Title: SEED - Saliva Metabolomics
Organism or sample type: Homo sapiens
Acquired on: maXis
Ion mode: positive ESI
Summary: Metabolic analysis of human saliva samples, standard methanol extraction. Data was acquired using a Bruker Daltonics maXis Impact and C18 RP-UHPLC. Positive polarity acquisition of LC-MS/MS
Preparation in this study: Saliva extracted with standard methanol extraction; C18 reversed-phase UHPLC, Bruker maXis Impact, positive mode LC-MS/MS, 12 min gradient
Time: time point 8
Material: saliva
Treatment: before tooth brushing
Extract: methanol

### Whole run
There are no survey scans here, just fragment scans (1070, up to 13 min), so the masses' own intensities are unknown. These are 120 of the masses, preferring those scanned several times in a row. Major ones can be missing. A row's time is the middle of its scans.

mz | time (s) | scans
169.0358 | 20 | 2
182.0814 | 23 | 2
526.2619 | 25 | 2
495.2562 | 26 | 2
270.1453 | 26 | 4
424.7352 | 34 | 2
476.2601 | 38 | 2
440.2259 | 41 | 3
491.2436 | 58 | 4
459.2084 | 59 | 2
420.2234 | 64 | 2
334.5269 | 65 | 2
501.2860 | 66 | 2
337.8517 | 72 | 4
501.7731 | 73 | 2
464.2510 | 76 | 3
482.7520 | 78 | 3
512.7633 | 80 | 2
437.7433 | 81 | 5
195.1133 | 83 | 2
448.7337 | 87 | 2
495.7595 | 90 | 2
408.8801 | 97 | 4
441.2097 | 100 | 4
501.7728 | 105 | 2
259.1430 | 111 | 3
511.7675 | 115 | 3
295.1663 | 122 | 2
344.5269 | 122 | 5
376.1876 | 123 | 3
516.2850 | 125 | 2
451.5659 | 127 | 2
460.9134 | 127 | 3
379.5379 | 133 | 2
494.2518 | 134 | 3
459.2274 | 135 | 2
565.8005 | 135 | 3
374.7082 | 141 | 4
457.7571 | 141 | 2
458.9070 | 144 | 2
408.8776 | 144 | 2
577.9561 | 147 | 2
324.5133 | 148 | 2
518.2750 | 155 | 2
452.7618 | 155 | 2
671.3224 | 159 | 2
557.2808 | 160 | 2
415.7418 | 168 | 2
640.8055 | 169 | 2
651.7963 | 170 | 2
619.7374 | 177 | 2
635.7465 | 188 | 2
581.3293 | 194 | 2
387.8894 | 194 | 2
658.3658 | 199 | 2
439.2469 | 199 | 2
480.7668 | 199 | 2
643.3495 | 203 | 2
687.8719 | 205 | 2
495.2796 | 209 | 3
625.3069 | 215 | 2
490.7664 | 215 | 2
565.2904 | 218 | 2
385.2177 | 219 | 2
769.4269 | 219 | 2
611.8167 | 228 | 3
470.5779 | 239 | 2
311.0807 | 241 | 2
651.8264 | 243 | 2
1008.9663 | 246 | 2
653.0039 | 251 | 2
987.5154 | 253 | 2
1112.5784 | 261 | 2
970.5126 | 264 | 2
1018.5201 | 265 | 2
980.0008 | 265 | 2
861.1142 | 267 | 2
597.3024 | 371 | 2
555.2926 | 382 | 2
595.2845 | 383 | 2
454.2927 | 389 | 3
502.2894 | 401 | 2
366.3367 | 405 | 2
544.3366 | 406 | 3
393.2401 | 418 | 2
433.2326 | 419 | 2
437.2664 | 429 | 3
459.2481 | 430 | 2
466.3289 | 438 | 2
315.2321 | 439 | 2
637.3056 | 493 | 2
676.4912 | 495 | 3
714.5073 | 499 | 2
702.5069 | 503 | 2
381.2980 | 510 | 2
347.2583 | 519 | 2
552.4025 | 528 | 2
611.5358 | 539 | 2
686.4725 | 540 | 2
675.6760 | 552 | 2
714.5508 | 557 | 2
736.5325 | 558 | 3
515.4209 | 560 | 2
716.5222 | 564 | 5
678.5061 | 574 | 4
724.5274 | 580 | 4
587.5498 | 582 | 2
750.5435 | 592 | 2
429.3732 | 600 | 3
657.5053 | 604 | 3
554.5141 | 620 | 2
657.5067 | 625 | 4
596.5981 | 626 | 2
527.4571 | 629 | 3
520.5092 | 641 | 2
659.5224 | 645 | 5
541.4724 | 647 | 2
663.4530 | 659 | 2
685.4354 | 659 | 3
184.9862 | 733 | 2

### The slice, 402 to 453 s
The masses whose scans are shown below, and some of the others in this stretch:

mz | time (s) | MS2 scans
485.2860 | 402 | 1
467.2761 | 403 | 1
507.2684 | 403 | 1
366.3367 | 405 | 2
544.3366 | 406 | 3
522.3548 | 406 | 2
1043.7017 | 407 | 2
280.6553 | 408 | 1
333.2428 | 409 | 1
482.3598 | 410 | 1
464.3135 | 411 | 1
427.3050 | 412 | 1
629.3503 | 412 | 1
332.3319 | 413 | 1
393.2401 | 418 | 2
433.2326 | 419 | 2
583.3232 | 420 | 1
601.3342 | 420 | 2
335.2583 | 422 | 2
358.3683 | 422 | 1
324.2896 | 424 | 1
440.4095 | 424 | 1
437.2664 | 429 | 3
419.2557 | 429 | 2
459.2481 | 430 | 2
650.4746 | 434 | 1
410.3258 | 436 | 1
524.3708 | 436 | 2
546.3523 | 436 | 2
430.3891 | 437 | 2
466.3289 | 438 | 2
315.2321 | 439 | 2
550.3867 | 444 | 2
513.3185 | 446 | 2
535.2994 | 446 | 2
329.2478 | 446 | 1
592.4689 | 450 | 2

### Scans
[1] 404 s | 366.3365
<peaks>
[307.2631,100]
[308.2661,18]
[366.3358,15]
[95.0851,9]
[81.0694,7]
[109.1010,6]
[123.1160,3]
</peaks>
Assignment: Ion C23H44NO2+, likely [M]+ of C23H44NO2; structure open. Confidence 0.90.
Peaks: 366.3358 precursor; 307.2631 C20H35O2+ loss of C3H9N; 109.1010 C8H13+; 95.0851 C7H11+; 81.0694 C6H9+

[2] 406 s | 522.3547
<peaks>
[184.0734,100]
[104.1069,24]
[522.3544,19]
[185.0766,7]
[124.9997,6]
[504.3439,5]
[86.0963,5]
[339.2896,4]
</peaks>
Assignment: Lipid: LPC 18:1 (C26H52NO7P, [M+H]+). The chain is known only by its carbons and double bonds.
Peaks: 522.3544 precursor; 504.3439 C26H51NO6P+ loss of H2O; 184.0734 C5H15NO4P+; 124.9997 C2H6O4P+; 104.1069 C5H14NO+; 86.0963 C5H12N+

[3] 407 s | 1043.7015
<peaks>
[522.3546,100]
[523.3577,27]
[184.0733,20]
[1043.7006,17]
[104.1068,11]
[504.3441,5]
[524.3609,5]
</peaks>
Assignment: Appears at about the same time as scan 2, and together they fit one molecule, C26H52NO7P, as [M+H]+ there and [2M+H]+ here. The ion is then C52H105N2O14P2+.

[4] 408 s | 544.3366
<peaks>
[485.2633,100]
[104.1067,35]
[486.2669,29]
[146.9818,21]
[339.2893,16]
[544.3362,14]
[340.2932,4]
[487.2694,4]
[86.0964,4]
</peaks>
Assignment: Comes out with scan 2, and together they fit one molecule, C26H52NO7P, as [M+H]+ there and [M+Na]+ here. C26H52NO7P, [M+Na]+: LPC 18:1 or an isomer (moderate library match). (lysophosphatidylcholine).
Peaks: 544.3362 precursor; 485.2633 C23H43NaO7P+ loss of C3H9N; 339.2893 C21H39O3+; 146.9818 C2H5NaO4P+; 104.1067 C5H14NO+; 86.0964 C5H12N+

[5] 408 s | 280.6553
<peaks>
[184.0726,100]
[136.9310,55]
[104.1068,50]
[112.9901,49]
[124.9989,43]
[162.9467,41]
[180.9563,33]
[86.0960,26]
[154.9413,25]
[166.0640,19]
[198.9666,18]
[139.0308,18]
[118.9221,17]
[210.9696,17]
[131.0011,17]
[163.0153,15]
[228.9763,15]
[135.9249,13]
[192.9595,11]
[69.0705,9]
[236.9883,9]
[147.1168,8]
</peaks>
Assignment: Reads as inorganic or metal-containing ion. A better scan would help confirm this. Confidence 0.78.

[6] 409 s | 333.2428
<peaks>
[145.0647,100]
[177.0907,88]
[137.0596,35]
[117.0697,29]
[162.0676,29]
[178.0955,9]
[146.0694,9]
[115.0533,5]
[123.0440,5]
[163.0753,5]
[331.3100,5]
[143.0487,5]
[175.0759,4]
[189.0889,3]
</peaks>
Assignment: Ion formula C21H33O3+; adduct and structure open. Confidence 1.00. Class: Phenols.
Peaks: 177.0907 C11H13O2+; 175.0759 C11H11O2+; 163.0753 C10H11O2+; 162.0676 C10H10O2+•; 145.0647 C10H9O+; 143.0487 C10H7O+; 137.0596 C8H9O2+; 123.0440 C7H7O2+; 117.0697 C9H9+; 115.0533 C9H7+

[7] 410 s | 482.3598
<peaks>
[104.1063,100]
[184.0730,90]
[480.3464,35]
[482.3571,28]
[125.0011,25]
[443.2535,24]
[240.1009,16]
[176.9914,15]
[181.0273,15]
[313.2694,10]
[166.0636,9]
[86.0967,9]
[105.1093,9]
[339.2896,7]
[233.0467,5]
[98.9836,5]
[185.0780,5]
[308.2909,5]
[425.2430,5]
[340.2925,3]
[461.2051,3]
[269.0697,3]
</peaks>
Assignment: [M+H]+ of C24H52NO6P. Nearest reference: LPC O-16:0; the fit is partial. Branching and the place of the chain on the backbone are not determined. Belongs to ether lysophosphatidylcholine.
Peaks: 482.3571 precursor; 184.0730 C5H15NO4P+; 104.1063 C5H14NO+

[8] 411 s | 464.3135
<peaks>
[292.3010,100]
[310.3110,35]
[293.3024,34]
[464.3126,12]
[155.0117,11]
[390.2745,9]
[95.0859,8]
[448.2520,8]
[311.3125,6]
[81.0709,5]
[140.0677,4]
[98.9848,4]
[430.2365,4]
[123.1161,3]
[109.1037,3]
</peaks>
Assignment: Ion C23H47NO6P+, likely [M+H]+ of C23H46NO6P; structure open. Confidence 0.97. Class: Glycerophospholipids.
Possible structures for C23H46NO6P [M+H]+ (probability): CCCCCC=CCC=CCCCCCCCCNCCOP(=O)(O)OCC(O)CO (in silico): 14%; something else: 86%
Peaks: 464.3126 precursor; 390.2745 C20H41NO4P+ loss of C3H6O2; 310.3110 C20H40NO+; 292.3010 C20H38N+; 98.9848 H4O4P+; 95.0859 C7H11+; 81.0709 C6H9+

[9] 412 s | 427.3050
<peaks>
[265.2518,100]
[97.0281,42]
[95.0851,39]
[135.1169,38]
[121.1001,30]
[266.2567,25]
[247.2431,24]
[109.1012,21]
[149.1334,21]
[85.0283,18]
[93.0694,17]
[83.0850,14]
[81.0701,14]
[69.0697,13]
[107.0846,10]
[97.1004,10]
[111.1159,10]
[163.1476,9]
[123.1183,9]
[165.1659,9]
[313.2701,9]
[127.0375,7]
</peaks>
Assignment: Tentative composition C24H43O6+. Confidence 0.89.
Peaks: 265.2518 C18H33O+; 247.2431 C18H31+; 163.1476 C12H19+; 149.1334 C11H17+; 135.1169 C10H15+; 121.1001 C9H13+; 111.1159 C8H15+; 109.1012 C8H13+; 107.0846 C8H11+; 97.1004 C7H13+; 97.0281 C5H5O2+; 95.0851 C7H11+; 93.0694 C7H9+; 85.0283 C4H5O2+; 83.0850 C6H11+; 81.0701 C6H9+; 69.0697 C5H9+

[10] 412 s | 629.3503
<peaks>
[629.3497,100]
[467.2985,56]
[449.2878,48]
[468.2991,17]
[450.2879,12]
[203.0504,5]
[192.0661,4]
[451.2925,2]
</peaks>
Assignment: Ion C30H54NaO12+, likely [M+Na]+ of C30H54O12; structure open. Confidence 0.82.
Possible structures for C30H54O12 [M+Na]+ (probability): CCCCCCCCC=CCCCCCCCC(=O)OCC1OC(CO)(OC2OC(CO)C(O)C(O)C2O)C(O)C1O: 8%; CCCCCCCCC=CCCCCCCCC(=O)OCC1OC(OC2(CO)OC(CO)C(O)C2O)C(O)C(O)C1O: 7%; CCCCCCCCC=CCCCCCCCC(=O)OCC1(OC2OC(CO)C(O)C(O)C2O)OC(CO)C(O)C1O: 6%; CCCCCCCCC=CCCCCCCCC(=O)OCC1OC(OC2OC(CO)C(O)C(O)C2O)C(O)C(O)C1O: 5%; CCCCCCCCC=CCCCCCCCC(=O)OC1C(O)C(CO)OC1(CO)OC1OC(CO)C(O)C(O)C1O: 3%; something else: 71%
Peaks: 629.3497 precursor; 467.2985 C24H44NaO7+; 449.2878 C24H42NaO6+

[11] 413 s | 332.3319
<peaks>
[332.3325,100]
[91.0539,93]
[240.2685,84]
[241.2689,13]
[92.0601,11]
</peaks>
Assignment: [M]+ of C23H42N: Benzyl-dimethyl-tetradecylammonium, CCCCCCCCCCCCCC[N+](C)(C)Cc1ccccc1, or an isomer much like it. Confidence 0.97. Class: Benzene and substituted derivatives.
Peaks: 332.3325 precursor; 240.2685 C16H34N+ loss of C7H8; 91.0539 C7H7+

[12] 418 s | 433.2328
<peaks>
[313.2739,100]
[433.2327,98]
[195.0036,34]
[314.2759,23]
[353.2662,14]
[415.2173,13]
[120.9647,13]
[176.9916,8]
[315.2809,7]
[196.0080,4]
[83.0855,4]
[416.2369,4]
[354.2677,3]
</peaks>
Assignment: Ion formula C19H39NaO7P+; adduct and structure open.

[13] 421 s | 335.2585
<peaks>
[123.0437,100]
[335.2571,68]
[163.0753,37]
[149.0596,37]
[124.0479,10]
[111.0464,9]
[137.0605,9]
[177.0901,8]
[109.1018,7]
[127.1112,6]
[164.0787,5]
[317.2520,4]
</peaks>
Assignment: Ion formula C21H35O3+; adduct and structure open. Confidence 0.97.
Possible structures for C21H34O3 [M+H]+ (probability): 1-(3,5-Dihydroxyphenyl)-2-pentadecanone, CCCCCCCCCCCCCC(=O)Cc1cc(O)cc(O)c1: 12%; CC(=O)CCCCCCCCCCCCCc1cc(O)cc(O)c1 (in silico): 3%; something else: 85%
Peaks: 335.2571 precursor; 177.0901 C11H13O2+; 163.0753 C10H11O2+; 149.0596 C9H9O2+; 137.0605 C8H9O2+; 127.1112 C8H15O+; 123.0437 C7H7O2+; 109.1018 C8H13+

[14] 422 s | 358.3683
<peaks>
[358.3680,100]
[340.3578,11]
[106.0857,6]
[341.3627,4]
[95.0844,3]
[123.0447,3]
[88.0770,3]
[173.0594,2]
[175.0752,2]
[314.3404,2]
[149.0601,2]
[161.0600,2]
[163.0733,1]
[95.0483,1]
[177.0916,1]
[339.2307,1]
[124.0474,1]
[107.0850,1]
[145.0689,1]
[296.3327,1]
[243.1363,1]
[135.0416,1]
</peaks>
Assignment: Tentative composition C22H48NO2+. Confidence 0.86.
Possible structures (probability): Stearyldiethanolamine, CCCCCCCCCCCCCCCCCCN(CCO)CCO as [M+H]+: 11%; behenic-acid, CCCCCCCCCCCCCCCCCCCCCC(=O)O as [M+NH4]+: 7%; 2-[2-hydroxyethyl(16-methylheptadecyl)amino]ethanol, CC(C)CCCCCCCCCCCCCCCN(CCO)CCO as [M+H]+: 3%; something else: 79%
Peaks: 358.3680 precursor; 340.3578 C22H46NO+ loss of H2O; 314.3404 C20H44NO+ loss of C2H4O; 296.3327 C20H42N+ loss of C2H6O2; 107.0850 C8H11+; 106.0857 C4H12NO2+; 95.0844 C7H11+

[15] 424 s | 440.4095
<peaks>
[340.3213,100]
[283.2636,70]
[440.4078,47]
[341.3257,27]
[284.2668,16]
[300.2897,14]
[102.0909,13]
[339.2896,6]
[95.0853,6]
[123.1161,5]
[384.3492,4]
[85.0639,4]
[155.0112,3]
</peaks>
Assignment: Ion C27H54NO3+, likely [M+H]+ of C27H53NO3; structure open. Confidence 0.96. Class: Fatty Acyls.
Possible structures for C27H53NO3 [M+H]+ (probability): CCCCCCCCCCCCCCCC(=O)OCCN1C(C)(C)CC(O)CC1(C)C (in silico): 21%; something else: 79%
Peaks: 440.4078 precursor; 340.3213 C21H42NO2+; 339.2896 C21H39O3+; 300.2897 C18H38NO2+; 283.2636 C18H35O2+; 123.1161 C9H15+; 102.0909 C5H12NO+; 95.0853 C7H11+

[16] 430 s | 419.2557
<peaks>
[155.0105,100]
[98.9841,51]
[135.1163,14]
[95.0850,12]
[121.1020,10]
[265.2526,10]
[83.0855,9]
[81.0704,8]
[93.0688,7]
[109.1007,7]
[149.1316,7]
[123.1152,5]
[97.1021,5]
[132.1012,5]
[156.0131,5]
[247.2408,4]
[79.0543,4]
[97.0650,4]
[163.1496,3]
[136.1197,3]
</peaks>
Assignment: Tentatively CPA(18:1(9Z)/0:0), CCCCCCCCC=CCCCCCCCC(=O)OCC1COP(=O)(O)O1 or a related isomer (C21H39O6P, [M+H]+). Confidence 0.50. Class: Glycerophospholipids.
Peaks: 265.2526 C18H33O+; 247.2408 C18H31+; 155.0105 C3H8O5P+; 149.1316 C11H17+; 135.1163 C10H15+; 121.1020 C9H13+; 109.1007 C8H13+; 98.9841 H4O4P+; 97.1021 C7H13+; 95.0850 C7H11+; 93.0688 C7H9+; 83.0855 C6H11+; 81.0704 C6H9+

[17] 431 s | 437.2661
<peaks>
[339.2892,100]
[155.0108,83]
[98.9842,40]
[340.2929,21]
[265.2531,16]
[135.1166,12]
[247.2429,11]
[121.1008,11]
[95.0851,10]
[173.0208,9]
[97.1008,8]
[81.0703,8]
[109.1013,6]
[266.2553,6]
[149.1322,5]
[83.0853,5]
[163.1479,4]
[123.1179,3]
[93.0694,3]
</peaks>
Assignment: C21H41O7P, seen as [M+H]+: LPA 18:1. The chain is known only by its carbons and double bonds. (lysophosphatidic acid).
Peaks: 339.2892 C21H39O3+ loss of H3PO4; 265.2531 C18H33O+; 247.2429 C18H31+; 173.0208 C3H10O6P+; 163.1479 C12H19+; 155.0108 C3H8O5P+; 149.1322 C11H17+; 135.1166 C10H15+; 123.1179 C9H15+; 121.1008 C9H13+; 109.1013 C8H13+; 98.9842 H4O4P+; 97.1008 C7H13+; 95.0851 C7H11+; 93.0694 C7H9+; 83.0853 C6H11+; 81.0703 C6H9+

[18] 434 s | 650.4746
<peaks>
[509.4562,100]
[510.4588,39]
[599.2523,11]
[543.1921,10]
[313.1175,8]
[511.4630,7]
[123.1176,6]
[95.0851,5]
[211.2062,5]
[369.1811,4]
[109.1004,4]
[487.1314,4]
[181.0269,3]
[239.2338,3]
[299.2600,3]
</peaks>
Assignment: phosphatidylethanolamine; PE 29:0; C34H68NO8P; [M+H]+. Sum composition; the individual chains are not resolved.
Peaks: 509.4562 C32H61O4+; 211.2062 C14H27O+; 123.1176 C9H15+; 95.0851 C7H11+

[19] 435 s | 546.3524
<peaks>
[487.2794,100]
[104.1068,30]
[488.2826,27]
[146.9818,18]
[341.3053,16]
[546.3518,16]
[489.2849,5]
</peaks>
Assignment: [M+Na]+ of LPC 18:0, C26H54NO7P; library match, given at the level the spectrum supports. The spectrum gives chain length, not branching or attachment site. (lysophosphatidylcholine).
Peaks: 546.3518 precursor; 487.2794 C23H45NaO7P+ loss of C3H9N; 341.3053 C21H41O3+; 146.9818 C2H5NaO4P+; 104.1068 C5H14NO+

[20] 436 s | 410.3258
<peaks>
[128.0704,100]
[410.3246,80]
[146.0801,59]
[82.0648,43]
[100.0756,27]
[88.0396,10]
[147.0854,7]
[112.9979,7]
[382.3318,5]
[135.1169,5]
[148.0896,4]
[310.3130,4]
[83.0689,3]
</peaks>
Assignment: Ion C24H44NO4+, likely [M+H]+ of C24H43NO4; structure open. Confidence 0.82. Class: Carboxylic acids and derivatives.
Possible structures for C24H43NO4 [M+H]+ (probability): CCCCCCCCC=CCCCCCCCC(=O)OC1CC(C(=O)O)N(C)C1 (in silico): 13%; CCCCCCCCC=CCCCCCCCC(=O)OC1CCNC(C(=O)O)C1 (in silico): 4%; something else: 83%
Peaks: 410.3246 precursor; 382.3318 C23H44NO3+ loss of CO; 146.0801 C6H12NO3+; 135.1169 C10H15+; 128.0704 C6H10NO2+; 100.0756 C5H10NO+; 88.0396 C3H6NO2+; 82.0648 C5H8N+

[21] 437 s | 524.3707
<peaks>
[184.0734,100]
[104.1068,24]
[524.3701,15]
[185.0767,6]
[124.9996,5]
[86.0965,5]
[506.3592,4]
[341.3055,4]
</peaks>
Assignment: Comes out with scan 19, and the two masses fit one molecule, C26H54NO7P, as [M+Na]+ there and [M+H]+ here. Fragments are those of a lysophosphatidylcholine. Mass fits LPC 18:0, C26H54NO7P, as [M+H]+. Branching and the place of the chain on the backbone are not determined.
Peaks: 524.3701 precursor; 506.3592 C26H53NO6P+ loss of H2O; 184.0734 C5H15NO4P+; 124.9996 C2H6O4P+; 104.1068 C5H14NO+; 86.0965 C5H12N+

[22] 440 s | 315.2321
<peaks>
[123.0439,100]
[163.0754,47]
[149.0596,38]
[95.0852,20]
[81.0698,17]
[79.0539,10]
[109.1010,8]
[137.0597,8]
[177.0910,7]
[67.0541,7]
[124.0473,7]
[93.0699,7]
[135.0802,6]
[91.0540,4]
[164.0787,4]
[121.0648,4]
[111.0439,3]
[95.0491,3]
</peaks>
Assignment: [M+H]+ of 5-(8,11,14-pentadecatrienyl)resorcinol (C21H30O2); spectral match. C=CCC=CCC=CCCCCCCCc1cc(O)cc(O)c1 Chain, branch and double-bond positions are not determined. (Benzenoids / Phenols).
Peaks: 177.0910 C11H13O2+; 163.0754 C10H11O2+; 149.0596 C9H9O2+; 137.0597 C8H9O2+; 135.0802 C9H11O+; 123.0439 C7H7O2+; 121.0648 C8H9O+; 111.0439 C6H7O2+; 109.1010 C8H13+; 95.0852 C7H11+; 95.0491 C6H7O+; 93.0699 C7H9+; 91.0540 C7H7+; 81.0698 C6H9+; 79.0539 C6H7+

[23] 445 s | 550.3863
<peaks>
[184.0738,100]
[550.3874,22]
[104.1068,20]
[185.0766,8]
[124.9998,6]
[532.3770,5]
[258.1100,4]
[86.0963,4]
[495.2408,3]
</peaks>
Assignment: Fragments are those of a lysophosphatidylcholine. Mass fits LPC 20:1, C28H56NO7P, as [M+H]+. The chain is known only by its carbons and double bonds.
Peaks: 550.3874 precursor; 532.3770 C28H55NO6P+ loss of H2O; 258.1100 C8H21NO6P+; 184.0738 C5H15NO4P+; 124.9998 C2H6O4P+; 104.1068 C5H14NO+

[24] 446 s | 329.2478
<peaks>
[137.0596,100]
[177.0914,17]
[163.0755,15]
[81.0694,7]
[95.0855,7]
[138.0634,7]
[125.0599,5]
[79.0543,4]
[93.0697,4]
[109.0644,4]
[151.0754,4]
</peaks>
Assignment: Ion formula C22H33O2+; adduct and structure open. Confidence 1.00.
Possible structures for C22H32O2 [M+H]+ (probability): C=CCC=CCC=CCCCCCCCc1cc(O)c(C)c(O)c1: 6%; CC(C)=CCCC(C)=CCCC1(C)CCc2c(O)cc(C)cc2O1: 5%; Grifolin, CC(C)=CCCC(C)=CCCC(C)=CCc1c(O)cc(C)cc1O: 4%; Neogrifolin, CC(C)=CCCC(C)=CCCC(C)=CCc1c(C)cc(O)cc1O: 3%; something else: 82%
Peaks: 177.0914 C11H13O2+; 163.0755 C10H11O2+; 137.0596 C8H9O2+; 125.0599 C7H9O2+; 95.0855 C7H11+; 93.0697 C7H9+; 81.0694 C6H9+; 79.0543 C6H7+

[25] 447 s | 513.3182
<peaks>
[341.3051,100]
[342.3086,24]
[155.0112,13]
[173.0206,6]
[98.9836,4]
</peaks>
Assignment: Probably LPG 18:0, C24H49O9P, as [M+H]+. Confidence 0.75.
Peaks: 341.3051 C21H41O3+; 173.0206 C3H10O6P+; 155.0112 C3H8O5P+; 98.9836 H4O4P+

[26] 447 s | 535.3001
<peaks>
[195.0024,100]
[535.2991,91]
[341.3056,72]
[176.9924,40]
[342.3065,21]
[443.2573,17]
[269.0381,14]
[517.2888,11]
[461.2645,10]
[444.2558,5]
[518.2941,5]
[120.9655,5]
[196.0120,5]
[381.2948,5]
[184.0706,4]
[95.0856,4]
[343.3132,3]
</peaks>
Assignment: Appears at about the same time as scan 25, and together they fit one molecule, C24H49O9P, as [M+H]+ there and [M+Na]+ here. Probably LPG 18:0, C24H49O9P, as [M+Na]+. Confidence 0.88.
Peaks: 535.2991 precursor; 517.2888 C24H47NaO8P+ loss of H2O; 443.2573 C23H40O6P+; 381.2948 C21H42NaO4+; 341.3056 C21H41O3+; 195.0024 C3H9NaO6P+; 176.9924 C3H7NaO5P+

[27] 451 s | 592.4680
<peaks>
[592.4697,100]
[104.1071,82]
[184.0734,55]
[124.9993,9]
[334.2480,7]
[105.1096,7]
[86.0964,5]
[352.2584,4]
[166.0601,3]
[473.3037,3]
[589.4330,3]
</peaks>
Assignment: LPC O-24:1, C32H66NO6P, [M+H]+ (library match). Double-bond position and branching are not determined. (ether lysophosphatidylcholine).
Peaks: 592.4697 precursor; 184.0734 C5H15NO4P+; 124.9993 C2H6O4P+; 104.1071 C5H14NO+; 86.0964 C5H12N+

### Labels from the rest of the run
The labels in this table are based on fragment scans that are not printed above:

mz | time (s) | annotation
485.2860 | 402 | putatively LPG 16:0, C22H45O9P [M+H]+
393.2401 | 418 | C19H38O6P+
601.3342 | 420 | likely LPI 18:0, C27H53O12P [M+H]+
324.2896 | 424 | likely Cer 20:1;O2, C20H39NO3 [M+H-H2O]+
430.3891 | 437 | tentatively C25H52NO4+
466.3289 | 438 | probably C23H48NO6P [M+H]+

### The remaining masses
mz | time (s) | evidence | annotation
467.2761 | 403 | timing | probably [M+H-H2O]+ of the molecule that gives 485.2860 (putatively LPG 16:0)
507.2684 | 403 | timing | probably [M+Na]+ of the molecule that gives 485.2860 (putatively LPG 16:0)
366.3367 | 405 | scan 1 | probably C23H44NO2 [M]+
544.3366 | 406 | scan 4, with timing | probably [M+Na]+ of the molecule that gives 522.3548 (LPC 18:1)
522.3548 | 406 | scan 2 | LPC 18:1, C26H52NO7P [M+H]+
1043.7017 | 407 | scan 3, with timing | probably [2M+H]+ of the molecule that gives 522.3548 (LPC 18:1)
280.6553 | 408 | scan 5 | probably an inorganic or metal-containing ion
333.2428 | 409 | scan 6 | C21H33O3+
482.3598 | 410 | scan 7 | tentatively LPC O-16:0 or an isomer, C24H52NO6P [M+H]+
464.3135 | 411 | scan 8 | probably C23H46NO6P [M+H]+
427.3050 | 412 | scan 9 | tentatively C24H43O6+
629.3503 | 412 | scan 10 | probably C30H54O12 [M+Na]+
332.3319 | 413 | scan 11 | Benzyl-dimethyl-tetradecylammonium or an isomer, C23H42N [M]+, usually a lab contaminant
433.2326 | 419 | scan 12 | probably C19H39NaO7P+
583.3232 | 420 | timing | probably [M+H-H2O]+ of the molecule that gives 601.3342 (likely LPI 18:0)
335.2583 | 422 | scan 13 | C21H35O3+
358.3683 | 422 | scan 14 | tentatively C22H48NO2+
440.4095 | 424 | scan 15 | probably C27H53NO3 [M+H]+
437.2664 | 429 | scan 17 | putatively LPA 18:1, C21H41O7P [M+H]+
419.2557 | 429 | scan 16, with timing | tentatively CPA(18:1(9Z)/0:0) or an isomer, C21H39O6P [M+H]+, though it may just be [M+H-H2O]+ of the molecule that gives 437.2664 (putatively LPA 18:1)
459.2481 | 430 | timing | probably [M+Na]+ of the molecule that gives 437.2664 (putatively LPA 18:1)
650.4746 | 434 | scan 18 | PE 29:0, C34H68NO8P [M+H]+
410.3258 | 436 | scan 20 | probably C24H43NO4 [M+H]+
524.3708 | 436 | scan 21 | LPC 18:0, C26H54NO7P [M+H]+
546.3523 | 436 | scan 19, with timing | probably [M+Na]+ of the molecule that gives 524.3708 (LPC 18:0)
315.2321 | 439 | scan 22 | putatively 5-(8,11,14-pentadecatrienyl)resorcinol or an isomer, C21H30O2 [M+H]+
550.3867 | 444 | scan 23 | LPC 20:1, C28H56NO7P [M+H]+
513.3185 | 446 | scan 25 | likely LPG 18:0, C24H49O9P [M+H]+
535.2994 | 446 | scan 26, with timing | probably [M+Na]+ of the molecule that gives 513.3185 (likely LPG 18:0)
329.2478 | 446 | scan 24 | C22H33O2+
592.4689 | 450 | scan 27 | putatively LPC O-24:1, C32H66NO6P [M+H]+

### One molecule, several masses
- At 402 s, 3 masses probably come from one molecule, putatively LPG 16:0 (C22H45O9P): 485.2860 [M+H]+, 507.2684 [M+Na]+ and 467.2761 [M+H-H2O]+.
- At 406 s, 3 masses probably come from one molecule, LPC 18:1 (C26H52NO7P): 522.3548 [M+H]+, 544.3366 [M+Na]+ and 1043.7017 [2M+H]+.
- At 420 s, 2 masses probably come from one molecule, likely LPI 18:0 (C27H53O12P): 601.3342 [M+H]+ and 583.3232 [M+H-H2O]+.
- At 429 s, 2 masses probably come from one molecule, putatively LPA 18:1 (C21H41O7P): 437.2664 [M+H]+ and 459.2481 [M+Na]+.
- At 436 s, 2 masses probably come from one molecule, LPC 18:0 (C26H54NO7P): 524.3708 [M+H]+ and 546.3523 [M+Na]+.
- At 446 s, 2 masses probably come from one molecule, likely LPG 18:0 (C24H49O9P): 513.3185 [M+H]+ and 535.2994 [M+Na]+.